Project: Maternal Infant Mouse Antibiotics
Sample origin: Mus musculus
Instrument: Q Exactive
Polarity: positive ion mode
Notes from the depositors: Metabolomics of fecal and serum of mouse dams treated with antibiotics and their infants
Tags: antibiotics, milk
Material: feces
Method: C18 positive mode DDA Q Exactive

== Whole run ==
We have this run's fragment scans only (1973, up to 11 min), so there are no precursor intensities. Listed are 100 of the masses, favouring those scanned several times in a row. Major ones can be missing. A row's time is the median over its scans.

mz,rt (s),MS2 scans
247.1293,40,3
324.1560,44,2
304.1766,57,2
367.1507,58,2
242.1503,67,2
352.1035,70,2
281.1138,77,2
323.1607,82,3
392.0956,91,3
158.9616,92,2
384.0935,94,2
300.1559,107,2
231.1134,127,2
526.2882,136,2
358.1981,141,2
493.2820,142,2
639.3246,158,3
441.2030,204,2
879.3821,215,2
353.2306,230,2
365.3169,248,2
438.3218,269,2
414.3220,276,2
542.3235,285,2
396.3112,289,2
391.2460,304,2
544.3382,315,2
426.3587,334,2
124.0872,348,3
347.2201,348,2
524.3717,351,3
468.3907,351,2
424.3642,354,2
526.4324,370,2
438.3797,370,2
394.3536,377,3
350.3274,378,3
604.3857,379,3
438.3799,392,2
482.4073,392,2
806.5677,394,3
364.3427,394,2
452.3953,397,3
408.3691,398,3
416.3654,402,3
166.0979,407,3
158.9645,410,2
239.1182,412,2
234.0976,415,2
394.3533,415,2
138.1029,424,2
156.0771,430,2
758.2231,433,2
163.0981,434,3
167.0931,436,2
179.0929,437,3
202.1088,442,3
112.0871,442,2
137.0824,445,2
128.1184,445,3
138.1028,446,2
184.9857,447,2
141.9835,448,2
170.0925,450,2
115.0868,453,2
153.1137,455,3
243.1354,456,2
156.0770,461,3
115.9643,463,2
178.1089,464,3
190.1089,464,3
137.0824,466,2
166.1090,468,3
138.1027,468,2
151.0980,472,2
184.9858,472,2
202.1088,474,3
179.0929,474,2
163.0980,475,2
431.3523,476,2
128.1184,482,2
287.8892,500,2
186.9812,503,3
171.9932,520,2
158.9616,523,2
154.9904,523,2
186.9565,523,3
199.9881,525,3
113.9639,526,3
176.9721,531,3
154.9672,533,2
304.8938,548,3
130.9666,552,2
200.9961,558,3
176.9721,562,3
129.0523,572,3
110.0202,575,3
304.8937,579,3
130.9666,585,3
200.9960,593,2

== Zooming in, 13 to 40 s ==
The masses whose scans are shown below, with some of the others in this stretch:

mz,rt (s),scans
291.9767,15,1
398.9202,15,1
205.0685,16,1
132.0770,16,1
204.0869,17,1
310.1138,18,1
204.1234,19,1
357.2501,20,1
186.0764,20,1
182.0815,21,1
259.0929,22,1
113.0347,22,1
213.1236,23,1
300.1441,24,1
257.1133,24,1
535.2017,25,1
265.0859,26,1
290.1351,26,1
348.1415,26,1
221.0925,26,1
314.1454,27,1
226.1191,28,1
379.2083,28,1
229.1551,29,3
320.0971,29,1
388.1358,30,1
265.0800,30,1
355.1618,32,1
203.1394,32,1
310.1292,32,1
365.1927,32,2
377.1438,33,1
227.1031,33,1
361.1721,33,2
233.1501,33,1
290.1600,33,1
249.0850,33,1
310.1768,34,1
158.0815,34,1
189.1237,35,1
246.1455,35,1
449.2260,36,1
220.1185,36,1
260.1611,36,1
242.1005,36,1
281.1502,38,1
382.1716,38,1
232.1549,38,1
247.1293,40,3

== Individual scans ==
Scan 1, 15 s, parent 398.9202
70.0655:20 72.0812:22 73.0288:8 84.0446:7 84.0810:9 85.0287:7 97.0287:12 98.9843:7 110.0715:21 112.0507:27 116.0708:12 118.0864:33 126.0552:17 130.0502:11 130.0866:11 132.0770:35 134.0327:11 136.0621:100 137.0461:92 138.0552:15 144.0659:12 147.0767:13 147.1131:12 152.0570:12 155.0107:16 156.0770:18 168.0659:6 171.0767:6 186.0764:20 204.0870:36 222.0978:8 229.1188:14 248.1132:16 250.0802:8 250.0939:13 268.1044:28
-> Fragments with one fitting formula: 171.0767 C7H11N2O3+, 168.0659 C8H10NO3+, 156.0770 C6H10N3O2+, 147.1131 C6H15N2O2+, 147.0767 C5H11N2O3+, 144.0659 C6H10NO3+, 138.0552 C7H8NO2+, 137.0461 C5H5N4O+, 136.0621 C5H6N5+, 130.0866 C6H12NO2+, 130.0502 C5H8NO3+, 126.0552 C6H8NO2+, 118.0864 C5H12NO2+, 116.0708 C5H10NO2+, 112.0507 C4H6N3O+, 110.0715 C5H8N3+, 97.0287 C5H5O2+, 85.0287 C4H5O2+, 84.0810 C5H10N+, 84.0446 C4H6NO+, 73.0288 C3H5O2+, 72.0812 C4H10N+, 70.0655 C4H8N+.

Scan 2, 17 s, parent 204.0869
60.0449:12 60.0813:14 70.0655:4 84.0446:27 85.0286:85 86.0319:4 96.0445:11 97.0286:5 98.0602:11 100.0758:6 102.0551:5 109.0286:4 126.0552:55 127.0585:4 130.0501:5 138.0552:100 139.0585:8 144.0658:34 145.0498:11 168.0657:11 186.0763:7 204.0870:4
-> [M+H-H2O]+ of C8H15NO6; best candidate, uncertain: N-acetylglucosamine, CC(=O)NC1C(O)OC(CO)C(O)C1O.
Assigned peaks:
204.0870 C8H14NO5+ (precursor)
186.0763 C8H12NO4+
168.0657 C8H10NO3+
145.0498 C6H9O4+
144.0658 C6H10NO3+
138.0552 C7H8NO2+
130.0501 C5H8NO3+
126.0552 C6H8NO2+
102.0551 C4H8NO2+
100.0758 C5H10NO+
98.0602 C5H8NO+
97.0286 C5H5O2+
96.0445 C5H6NO+
85.0286 C4H5O2+
84.0446 C4H6NO+
60.0813 C3H10N+
60.0449 C2H6NO+
Ranked candidates:
N-acetylglucosamine, CC(=O)NC1C(O)OC(CO)C(O)C1O as [M+H-H2O]+ 57%
N-Acetyl-glucopyranosylamine, CC(=O)NC1OC(CO)C(O)C(O)C1O as [M+H-H2O]+ 9%
CC1=NC2C(O1)OC(CO)C(O)C2O as [M+H]+ 3%
none of these 31%

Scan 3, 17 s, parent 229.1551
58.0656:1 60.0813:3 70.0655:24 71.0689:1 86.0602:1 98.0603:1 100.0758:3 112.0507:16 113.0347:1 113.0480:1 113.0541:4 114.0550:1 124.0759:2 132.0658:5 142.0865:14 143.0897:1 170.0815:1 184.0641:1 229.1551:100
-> [M]+ of C11H21N2O3, probably Tmap, CC(C(=O)N1CCCC1C(=O)[O-])[N+](C)(C)C.
Assigned peaks:
229.1551 C11H21N2O3+ (precursor)
170.0815 C8H12NO3+
142.0865 C7H12NO2+
132.0658 C5H10NO3+
124.0759 C7H10NO+
100.0758 C5H10NO+
70.0655 C4H8N+ pyrrolinium (proline/pyrrolidine immonium)
60.0813 C3H10N+ protonated trimethylamine
58.0656 C3H8N+
Ranked candidates for C11H20N2O3 [M]+:
Tmap, CC(C(=O)N1CCCC1C(=O)[O-])[N+](C)(C)C 70%
none of these 30%

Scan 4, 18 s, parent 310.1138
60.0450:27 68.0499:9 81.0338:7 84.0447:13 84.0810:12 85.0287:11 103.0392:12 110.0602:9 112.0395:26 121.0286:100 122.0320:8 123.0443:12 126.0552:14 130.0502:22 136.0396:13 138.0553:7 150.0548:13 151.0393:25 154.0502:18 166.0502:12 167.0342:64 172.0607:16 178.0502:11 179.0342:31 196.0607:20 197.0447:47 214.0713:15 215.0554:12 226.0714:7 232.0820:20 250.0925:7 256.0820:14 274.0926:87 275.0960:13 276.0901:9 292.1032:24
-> Neutral formula C11H19NO9 ([M+H]+); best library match N-acetylneuraminate, SMILES CC(=O)NC1C(O)CC(O)(C(=O)O)OC1C(O)C(O)CO. The isomer Aceneuramic acid (CC(=O)NC(C(O)CC(=O)C(=O)O)C(O)C(O)C(O)CO) fits about as well.
Assigned peaks:
292.1032 C11H18NO8+
274.0926 C11H16NO7+
256.0820 C11H14NO6+
250.0925 C9H16NO7+
232.0820 C9H14NO6+
215.0554 C9H11O6+
214.0713 C9H12NO5+
197.0447 C9H9O5+
196.0607 C9H10NO4+
179.0342 C9H7O4+
178.0502 C9H8NO3+
172.0607 C7H10NO4+
167.0342 C8H7O4+
166.0502 C8H8NO3+
154.0502 C7H8NO3+
151.0393 C8H7O3+
150.0548 C8H8NO2+
138.0553 C7H8NO2+
136.0396 C7H6NO2+
130.0502 C5H8NO3+
126.0552 C6H8NO2+
123.0443 C7H7O2+
121.0286 C7H5O2+
112.0395 C5H6NO2+
110.0602 C6H8NO+
103.0392 C4H7O3+
85.0287 C4H5O2+
84.0447 C4H6NO+
81.0338 C5H5O+
68.0499 C4H6N+
60.0450 C2H6NO+

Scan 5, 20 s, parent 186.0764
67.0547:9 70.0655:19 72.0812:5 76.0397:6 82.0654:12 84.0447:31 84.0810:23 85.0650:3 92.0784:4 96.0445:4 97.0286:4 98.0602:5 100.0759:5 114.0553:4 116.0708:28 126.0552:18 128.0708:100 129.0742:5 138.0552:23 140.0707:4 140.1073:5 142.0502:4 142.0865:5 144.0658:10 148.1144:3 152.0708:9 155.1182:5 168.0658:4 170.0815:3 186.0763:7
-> Elutes with scan 2, and the two masses fit one molecule, C8H15NO6, as [M+H-H2O]+ there and [M+H-2H2O]+ here. The ion is then C8H12NO4+.
Assigned peaks:
186.0763 C8H12NO4+ (precursor)
168.0658 C8H10NO3+
144.0658 C6H10NO3+
142.0865 C7H12NO2+
138.0552 C7H8NO2+
128.0708 C6H10NO2+
126.0552 C6H8NO2+
116.0708 C5H10NO2+
100.0759 C5H10NO+
98.0602 C5H8NO+
96.0445 C5H6NO+
84.0810 C5H10N+
84.0447 C4H6NO+
82.0654 C5H8N+
76.0397 C2H6NO2+
72.0812 C4H10N+
70.0655 C4H8N+
67.0547 C5H7+
Ranked candidates:
N-acetylglucosamine, CC(=O)NC1C(O)OC(CO)C(O)C1O as [M+H-2H2O]+ 11%
CC(=O)NC1C2OCC(O2)C(O)C1O as [M+H-H2O]+ 8%
N-Acetyl-D-Mannosamine, CC(=O)NC(C=O)C(O)C(O)C(O)CO as [M+H-2H2O]+ 4%
none of these 77%

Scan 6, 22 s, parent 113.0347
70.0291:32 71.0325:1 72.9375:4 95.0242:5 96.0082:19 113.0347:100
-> [M+H]+ of Uracil (C4H4N2O2); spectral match. [nH]1c(=O)cc[nH]c1=O.
Assigned peaks:
113.0347 C4H5N2O2+ (precursor)
96.0082 C4H2NO2+
95.0242 C4H3N2O+
70.0291 C3H4NO+

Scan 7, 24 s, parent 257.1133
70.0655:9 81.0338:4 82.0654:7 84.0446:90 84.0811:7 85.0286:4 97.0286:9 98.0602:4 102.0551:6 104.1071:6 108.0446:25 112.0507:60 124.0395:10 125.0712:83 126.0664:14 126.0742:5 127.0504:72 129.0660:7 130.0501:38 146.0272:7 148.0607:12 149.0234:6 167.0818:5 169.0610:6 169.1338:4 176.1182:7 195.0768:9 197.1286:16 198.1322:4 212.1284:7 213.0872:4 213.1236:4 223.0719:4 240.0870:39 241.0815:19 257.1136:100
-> Composition C11H17N2O5+; not identified further.
Assigned peaks:
257.1136 C11H17N2O5+ (precursor)
241.0815 C10H13N2O5+
240.0870 C11H14NO5+
223.0719 C10H11N2O4+
213.1236 C10H17N2O3+
213.0872 C9H13N2O4+
195.0768 C9H11N2O3+
169.0610 C7H9N2O3+
167.0818 C8H11N2O2+
149.0234 C8H5O3+
148.0607 C5H10NO4+
130.0501 C5H8NO3+
129.0660 C5H9N2O2+
127.0504 C5H7N2O2+
125.0712 C6H9N2O+
124.0395 C6H6NO2+
108.0446 C6H6NO+
104.1071 C5H14NO+
102.0551 C4H8NO2+
98.0602 C5H8NO+
97.0286 C5H5O2+
84.0811 C5H10N+
84.0446 C4H6NO+
82.0654 C5H8N+
81.0338 C5H5O+
70.0655 C4H8N+

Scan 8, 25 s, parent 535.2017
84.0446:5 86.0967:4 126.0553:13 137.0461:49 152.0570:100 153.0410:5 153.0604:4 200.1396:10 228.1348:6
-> Tentative composition C22H32N4NaO10+. Another ion of the same compound would help confirm this.

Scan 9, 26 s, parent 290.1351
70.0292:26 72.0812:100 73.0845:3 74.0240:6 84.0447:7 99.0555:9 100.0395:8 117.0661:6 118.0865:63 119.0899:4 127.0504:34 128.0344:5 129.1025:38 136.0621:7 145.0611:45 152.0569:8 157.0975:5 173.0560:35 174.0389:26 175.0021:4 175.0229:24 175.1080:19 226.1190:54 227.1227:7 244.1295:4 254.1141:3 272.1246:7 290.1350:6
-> Likely formula C11H19N3O6 ([M+H]+, ion C11H20N3O6+).
Assigned peaks:
290.1350 C11H20N3O6+ (precursor)
272.1246 C11H18N3O5+
244.1295 C10H18N3O4+
226.1190 C10H16N3O3+
175.1080 C7H15N2O3+
175.0229 C4H5N3O5+•
173.0560 C6H9N2O4+
157.0975 C7H13N2O2+
145.0611 C5H9N2O3+
129.1025 C6H13N2O+
128.0344 C5H6NO3+
127.0504 C5H7N2O2+
118.0865 C5H12NO2+
117.0661 C4H9N2O2+
100.0395 C4H6NO2+
99.0555 C4H7N2O+
84.0447 C4H6NO+
74.0240 C2H4NO2+
72.0812 C4H10N+
70.0292 C3H4NO+
Ranked candidates for C11H19N3O6 [M+H]+:
Asp-Gly-Val, CC(C)C(NC(=O)CNC(=O)C(N)CC(=O)O)C(=O)O 14%
CC(C)C(NC(=O)CNC(=O)CC(N)C(=O)O)C(=O)O (in silico) 4%
none of these 82%

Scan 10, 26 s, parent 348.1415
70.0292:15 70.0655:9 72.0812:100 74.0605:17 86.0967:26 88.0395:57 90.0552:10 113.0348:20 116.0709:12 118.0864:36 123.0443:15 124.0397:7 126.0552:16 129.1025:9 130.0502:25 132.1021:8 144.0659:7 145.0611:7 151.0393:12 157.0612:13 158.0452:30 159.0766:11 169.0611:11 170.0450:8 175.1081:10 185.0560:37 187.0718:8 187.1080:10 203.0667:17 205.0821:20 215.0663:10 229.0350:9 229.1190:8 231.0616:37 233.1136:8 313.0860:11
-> Likely formula C13H21N3O8 ([M+H]+, ion C13H22N3O8+).
Assigned peaks:
233.1136 C9H17N2O5+
231.0616 C8H11N2O6+
229.1190 C10H17N2O4+
229.0350 C9H9O7+
215.0663 C8H11N2O5+
205.0821 C7H13N2O5+
203.0667 C7H11N2O5+
187.1080 C8H15N2O3+
187.0718 C7H11N2O4+
185.0560 C7H9N2O4+
175.1081 C7H15N2O3+
170.0450 C7H8NO4+
169.0611 C7H9N2O3+
159.0766 C6H11N2O3+
158.0452 C6H8NO4+
157.0612 C6H9N2O3+
151.0393 C8H7O3+
145.0611 C5H9N2O3+
144.0659 C6H10NO3+
132.1021 C6H14NO2+
130.0502 C5H8NO3+
129.1025 C6H13N2O+
126.0552 C6H8NO2+
124.0397 C6H6NO2+
123.0443 C7H7O2+
118.0864 C5H12NO2+
116.0709 C5H10NO2+
113.0348 C4H5N2O2+
90.0552 C3H8NO2+
88.0395 C3H6NO2+
86.0967 C5H12N+
74.0605 C3H8NO+
72.0812 C4H10N+
70.0655 C4H8N+
70.0292 C3H4NO+
Ranked candidates for C13H21N3O8 [M+H]+:
Asp-Asp-Val, CC(C)C(NC(=O)C(CC(=O)O)NC(=O)C(N)CC(=O)O)C(=O)O 47%
none of these 53%

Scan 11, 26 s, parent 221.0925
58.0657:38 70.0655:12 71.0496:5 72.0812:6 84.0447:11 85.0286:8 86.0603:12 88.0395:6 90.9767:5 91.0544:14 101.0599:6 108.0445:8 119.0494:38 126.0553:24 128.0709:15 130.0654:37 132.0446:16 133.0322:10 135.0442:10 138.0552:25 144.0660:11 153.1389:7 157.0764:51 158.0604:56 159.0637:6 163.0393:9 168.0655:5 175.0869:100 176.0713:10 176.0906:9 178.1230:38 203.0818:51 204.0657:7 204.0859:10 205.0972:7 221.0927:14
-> Likely formula C11H12N2O3 ([M+H]+, ion C11H13N2O3+).
Assigned peaks:
221.0927 C11H13N2O3+ (precursor)
204.0657 C11H10NO3+
203.0818 C11H11N2O2+
176.0713 C10H10NO2+
175.0869 C10H11N2O+
168.0655 C8H10NO3+
163.0393 C9H7O3+
158.0604 C10H8NO+
157.0764 C10H9N2+
144.0660 C6H10NO3+
138.0552 C7H8NO2+
135.0442 C8H7O2+
132.0446 C8H6NO+
130.0654 C9H8N+
128.0709 C6H10NO2+
126.0553 C6H8NO2+
119.0494 C8H7O+
108.0445 C6H6NO+
101.0599 C5H9O2+
91.0544 C7H7+
88.0395 C3H6NO2+
86.0603 C4H8NO+
85.0286 C4H5O2+
84.0447 C4H6NO+
71.0496 C4H7O+
70.0655 C4H8N+
58.0657 C3H8N+
Ranked candidates for C11H12N2O3 [M+H]+:
Oxindolylalanine, NC(CC1C(=O)Nc2ccccc21)C(=O)O 28%
O=CC1CC2(O)c3ccccc3NC2(O)N1 6%
none of these 66%

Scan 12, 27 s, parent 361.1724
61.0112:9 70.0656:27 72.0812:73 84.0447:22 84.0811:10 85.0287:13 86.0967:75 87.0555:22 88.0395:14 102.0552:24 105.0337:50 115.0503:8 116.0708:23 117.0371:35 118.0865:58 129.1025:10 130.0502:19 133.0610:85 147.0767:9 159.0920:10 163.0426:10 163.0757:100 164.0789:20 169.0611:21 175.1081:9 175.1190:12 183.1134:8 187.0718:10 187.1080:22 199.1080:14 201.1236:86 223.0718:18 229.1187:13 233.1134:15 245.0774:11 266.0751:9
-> Tentative composition C14H25N4O7+.
Assigned peaks:
245.0774 C9H13N2O6+
233.1134 C9H17N2O5+
229.1187 C10H17N2O4+
201.1236 C9H17N2O3+
199.1080 C9H15N2O3+
187.1080 C8H15N2O3+
187.0718 C7H11N2O4+
183.1134 C9H15N2O2+
175.1190 C6H15N4O2+
175.1081 C7H15N2O3+
169.0611 C7H9N2O3+
163.0757 C10H11O2+
159.0920 C10H11N2+
147.0767 C5H11N2O3+
133.0610 C4H9N2O3+
130.0502 C5H8NO3+
129.1025 C6H13N2O+
118.0865 C5H12NO2+
116.0708 C5H10NO2+
115.0503 C4H7N2O2+
105.0337 C7H5O+
102.0552 C4H8NO2+
88.0395 C3H6NO2+
87.0555 C3H7N2O+
86.0967 C5H12N+
85.0287 C4H5O2+
84.0811 C5H10N+
84.0447 C4H6NO+
72.0812 C4H10N+
70.0656 C4H8N+
Ranked candidates for C14H24N4O7 [M+H]+:
Glu-Val-Asn, CC(C)C(NC(=O)C(N)CCC(=O)O)C(=O)NC(CC(N)=O)C(=O)O 15%
Val-Glu-Asn, CC(C)C(N)C(=O)NC(CCC(=O)O)C(=O)NC(CC(N)=O)C(=O)O 9%
Leu-Asp-Asn, CC(C)CC(N)C(=O)NC(CC(=O)O)C(=O)NC(CC(N)=O)C(=O)O 3%
none of these 73%

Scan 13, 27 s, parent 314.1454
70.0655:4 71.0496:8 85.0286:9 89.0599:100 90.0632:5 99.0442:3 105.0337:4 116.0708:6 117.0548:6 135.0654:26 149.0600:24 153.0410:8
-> Likely formula C11H20O9 ([M+NH4]+, ion C11H24NO9+).
Assigned peaks:
149.0600 C9H9O2+
135.0654 C5H11O4+
117.0548 C5H9O3+
89.0599 C4H9O2+
85.0286 C4H5O2+
71.0496 C4H7O+

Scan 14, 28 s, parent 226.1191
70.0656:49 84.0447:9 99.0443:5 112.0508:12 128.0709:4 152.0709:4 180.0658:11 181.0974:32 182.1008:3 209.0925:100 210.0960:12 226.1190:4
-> Composition C10H16N3O3+; not identified further.
Assigned peaks:
226.1190 C10H16N3O3+ (precursor)
209.0925 C10H13N2O3+
181.0974 C9H13N2O2+
180.0658 C9H10NO3+
152.0709 C8H10NO2+
112.0508 C4H6N3O+
99.0443 C5H7O2+
84.0447 C4H6NO+
70.0656 C4H8N+

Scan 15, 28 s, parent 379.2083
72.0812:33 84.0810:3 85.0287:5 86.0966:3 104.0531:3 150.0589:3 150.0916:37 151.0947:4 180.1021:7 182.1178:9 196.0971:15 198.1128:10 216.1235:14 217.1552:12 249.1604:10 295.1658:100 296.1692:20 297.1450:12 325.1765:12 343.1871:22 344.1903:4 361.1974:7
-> Likely formula C16H30N2O8 ([M+H]+, ion C16H31N2O8+).
Assigned peaks:
361.1974 C16H29N2O7+
343.1871 C16H27N2O6+
325.1765 C16H25N2O5+
297.1450 C14H21N2O5+
295.1658 C15H23N2O4+
249.1604 C14H21N2O2+
217.1552 C10H21N2O3+
216.1235 C10H18NO4+
198.1128 C10H16NO3+
196.0971 C10H14NO3+
182.1178 C10H16NO2+
180.1021 C10H14NO2+
150.0916 C9H12NO+
85.0287 C4H5O2+
72.0812 C4H10N+
Ranked candidates for C16H30N2O8 [M+H]+:
CC(C)C(NC(=O)C(NCC(=O)C(O)C(O)C(O)CO)C(C)C)C(=O)O (in silico) 12%
CC(C)C(NC(=O)C(NCC1(O)OC(CO)C(O)C1O)C(C)C)C(=O)O (in silico) 4%
none of these 84%

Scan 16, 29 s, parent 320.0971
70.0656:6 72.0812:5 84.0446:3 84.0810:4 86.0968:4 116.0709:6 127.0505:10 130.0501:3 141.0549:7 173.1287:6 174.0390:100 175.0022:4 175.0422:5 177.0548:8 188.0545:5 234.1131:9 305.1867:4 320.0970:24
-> Tentative composition C11H15N5NaO5+.
Assigned peaks:
320.0970 C11H15N5NaO5+ (precursor)
188.0545 C6H7N5NaO+
174.0390 C5H5N5NaO+
141.0549 C7H9O3+
127.0505 C5H7N2O2+
116.0709 C5H10NO2+
72.0812 C4H10N+
70.0656 C4H8N+
Ranked candidates for C11H15N5O5 [M+Na]+:
2-O-Methylguanosine, COC1C(O)C(CO)OC1n1cnc2c(=O)[nH]c(N)nc21 23%
none of these 77%

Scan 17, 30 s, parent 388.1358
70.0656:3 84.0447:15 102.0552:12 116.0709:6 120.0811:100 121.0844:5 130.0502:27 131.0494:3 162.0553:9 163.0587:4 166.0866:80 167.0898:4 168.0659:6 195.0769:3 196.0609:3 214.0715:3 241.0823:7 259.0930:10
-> Formula C15H21N3O9 ([M+H]+), rings plus double bonds: 7. No structure assigned.
Assigned peaks:
259.0930 C10H15N2O6+
241.0823 C10H13N2O5+
168.0659 C8H10NO3+
166.0866 C9H12NO2+
162.0553 C9H8NO2+
130.0502 C5H8NO3+
120.0811 C8H10N+
116.0709 C5H10NO2+
102.0552 C4H8NO2+
84.0447 C4H6NO+

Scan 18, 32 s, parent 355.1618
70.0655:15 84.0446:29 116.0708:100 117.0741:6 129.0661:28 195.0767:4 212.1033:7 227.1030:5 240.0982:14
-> Likely formula C15H22N4O6 ([M+H]+, ion C15H23N4O6+).
Assigned peaks:
240.0982 C10H14N3O4+
227.1030 C10H15N2O4+
212.1033 C9H14N3O3+
195.0767 C9H11N2O3+
129.0661 C5H9N2O2+
116.0708 C5H10NO2+
84.0446 C4H6NO+
70.0655 C4H8N+
Ranked candidates for C15H22N4O6 [M+H]+:
NC(=O)CCC(NC(=O)C1CCC(=O)N1)C(=O)N1CCCC1C(=O)O (in silico) 22%
none of these 78%

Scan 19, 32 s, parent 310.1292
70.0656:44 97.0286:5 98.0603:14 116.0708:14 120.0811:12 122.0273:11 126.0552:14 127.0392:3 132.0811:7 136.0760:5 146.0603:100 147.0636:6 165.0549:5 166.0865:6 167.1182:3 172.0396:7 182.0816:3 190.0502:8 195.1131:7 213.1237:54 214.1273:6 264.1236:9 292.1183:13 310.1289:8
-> Tentative composition C15H20NO6+.
Assigned peaks:
310.1289 C15H20NO6+ (precursor)
292.1183 C15H18NO5+
264.1236 C14H18NO4+
190.0502 C10H8NO3+
166.0865 C9H12NO2+
165.0549 C9H9O3+
146.0603 C9H8NO+
136.0760 C8H10NO+
132.0811 C9H10N+
126.0552 C6H8NO2+
120.0811 C8H10N+
116.0708 C5H10NO2+
98.0603 C5H8NO+
97.0286 C5H5O2+
70.0656 C4H8N+

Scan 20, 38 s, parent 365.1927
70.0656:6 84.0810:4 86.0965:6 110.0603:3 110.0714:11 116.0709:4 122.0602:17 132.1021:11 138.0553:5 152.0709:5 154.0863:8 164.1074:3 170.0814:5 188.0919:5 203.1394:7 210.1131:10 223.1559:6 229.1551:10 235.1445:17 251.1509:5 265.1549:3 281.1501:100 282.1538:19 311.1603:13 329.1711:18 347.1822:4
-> Likely formula C15H28N2O8 ([M+H]+, ion C15H29N2O8+).
Assigned peaks:
329.1711 C15H25N2O6+
311.1603 C15H23N2O5+
281.1501 C14H21N2O4+
235.1445 C13H19N2O2+
229.1551 C11H21N2O3+
203.1394 C9H19N2O3+
188.0919 C8H14NO4+
170.0814 C8H12NO3+
154.0863 C8H12NO2+
152.0709 C8H10NO2+
138.0553 C7H8NO2+
132.1021 C6H14NO2+
122.0602 C7H8NO+
116.0709 C5H10NO2+
86.0965 C5H12N+
70.0656 C4H8N+

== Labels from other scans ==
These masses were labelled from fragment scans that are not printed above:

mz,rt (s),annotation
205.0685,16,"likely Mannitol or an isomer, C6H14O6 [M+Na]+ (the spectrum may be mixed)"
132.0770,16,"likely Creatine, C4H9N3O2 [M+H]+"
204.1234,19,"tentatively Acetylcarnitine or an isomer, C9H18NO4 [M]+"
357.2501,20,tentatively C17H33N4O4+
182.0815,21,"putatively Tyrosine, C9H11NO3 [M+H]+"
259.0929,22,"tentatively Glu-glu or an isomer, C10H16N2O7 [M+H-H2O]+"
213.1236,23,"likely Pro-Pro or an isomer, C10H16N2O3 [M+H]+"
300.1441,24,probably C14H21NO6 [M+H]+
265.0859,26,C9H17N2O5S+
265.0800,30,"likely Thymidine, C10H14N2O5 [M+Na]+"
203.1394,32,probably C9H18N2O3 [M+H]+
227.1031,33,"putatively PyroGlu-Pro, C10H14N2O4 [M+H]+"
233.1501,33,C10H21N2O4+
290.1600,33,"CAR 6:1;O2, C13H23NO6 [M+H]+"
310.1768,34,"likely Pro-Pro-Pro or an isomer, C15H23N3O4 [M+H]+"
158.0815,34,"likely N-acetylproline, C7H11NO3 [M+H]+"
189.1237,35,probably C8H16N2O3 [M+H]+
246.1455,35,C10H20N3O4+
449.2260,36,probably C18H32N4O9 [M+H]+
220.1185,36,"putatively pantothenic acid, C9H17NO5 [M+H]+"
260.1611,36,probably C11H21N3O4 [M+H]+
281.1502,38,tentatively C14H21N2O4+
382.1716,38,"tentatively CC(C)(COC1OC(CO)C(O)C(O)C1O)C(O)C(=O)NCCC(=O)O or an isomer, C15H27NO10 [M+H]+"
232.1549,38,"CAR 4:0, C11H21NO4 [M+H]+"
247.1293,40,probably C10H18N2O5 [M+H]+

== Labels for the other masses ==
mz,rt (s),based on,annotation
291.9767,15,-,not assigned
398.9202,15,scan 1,not assigned
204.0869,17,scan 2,"tentatively N-acetylglucosamine, C8H15NO6 [M+H-H2O]+"
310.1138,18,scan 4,"putatively N-acetylneuraminate or an isomer, C11H19NO9 [M+H]+"
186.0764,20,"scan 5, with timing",probably [M+H-2H2O]+ of the molecule that gives 204.0869 (tentatively N-acetylglucosamine)
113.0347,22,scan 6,"putatively Uracil, C4H4N2O2 [M+H]+"
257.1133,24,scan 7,C11H17N2O5+
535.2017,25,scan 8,tentatively C22H32N4NaO10+
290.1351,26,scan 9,probably C11H19N3O6 [M+H]+
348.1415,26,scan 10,probably C13H21N3O8 [M+H]+
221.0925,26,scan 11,probably C11H12N2O3 [M+H]+
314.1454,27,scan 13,probably C11H20O9 [M+NH4]+
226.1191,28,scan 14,C10H16N3O3+
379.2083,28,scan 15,probably C16H30N2O8 [M+H]+
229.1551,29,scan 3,"likely Tmap, C11H21N2O3 [M]+"
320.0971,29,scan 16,tentatively C11H15N5NaO5+
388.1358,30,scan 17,probably C15H21N3O9 [M+H]+
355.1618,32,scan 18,probably C15H22N4O6 [M+H]+
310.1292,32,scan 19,tentatively C15H20NO6+
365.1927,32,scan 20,probably C15H28N2O8 [M+H]+
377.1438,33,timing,probably [M+Na]+ of the molecule that gives 355.1618 (C15H22N4O6)
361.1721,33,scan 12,tentatively C14H25N4O7+
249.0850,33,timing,probably [M+Na]+ of the molecule that gives 227.1031 (putatively PyroGlu-Pro)
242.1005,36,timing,probably [M+Na]+ of the molecule that gives 220.1185 (putatively pantothenic acid)

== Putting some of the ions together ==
- At 17 s, 2 masses probably come from one molecule, tentatively N-acetylglucosamine (C8H15NO6): 204.0869 [M+H-H2O]+ and 186.0764 [M+H-2H2O]+.
- At 32 s, 2 masses probably come from one molecule, C15H22N4O6: 355.1618 [M+H]+ and 377.1438 [M+Na]+.
- At 33 s, 2 masses probably come from one molecule, putatively PyroGlu-Pro (C10H14N2O4): 227.1031 [M+H]+ and 249.0850 [M+Na]+.
- At 36 s, 2 masses probably come from one molecule, putatively pantothenic acid (C9H17NO5): 220.1185 [M+H]+ and 242.1005 [M+Na]+.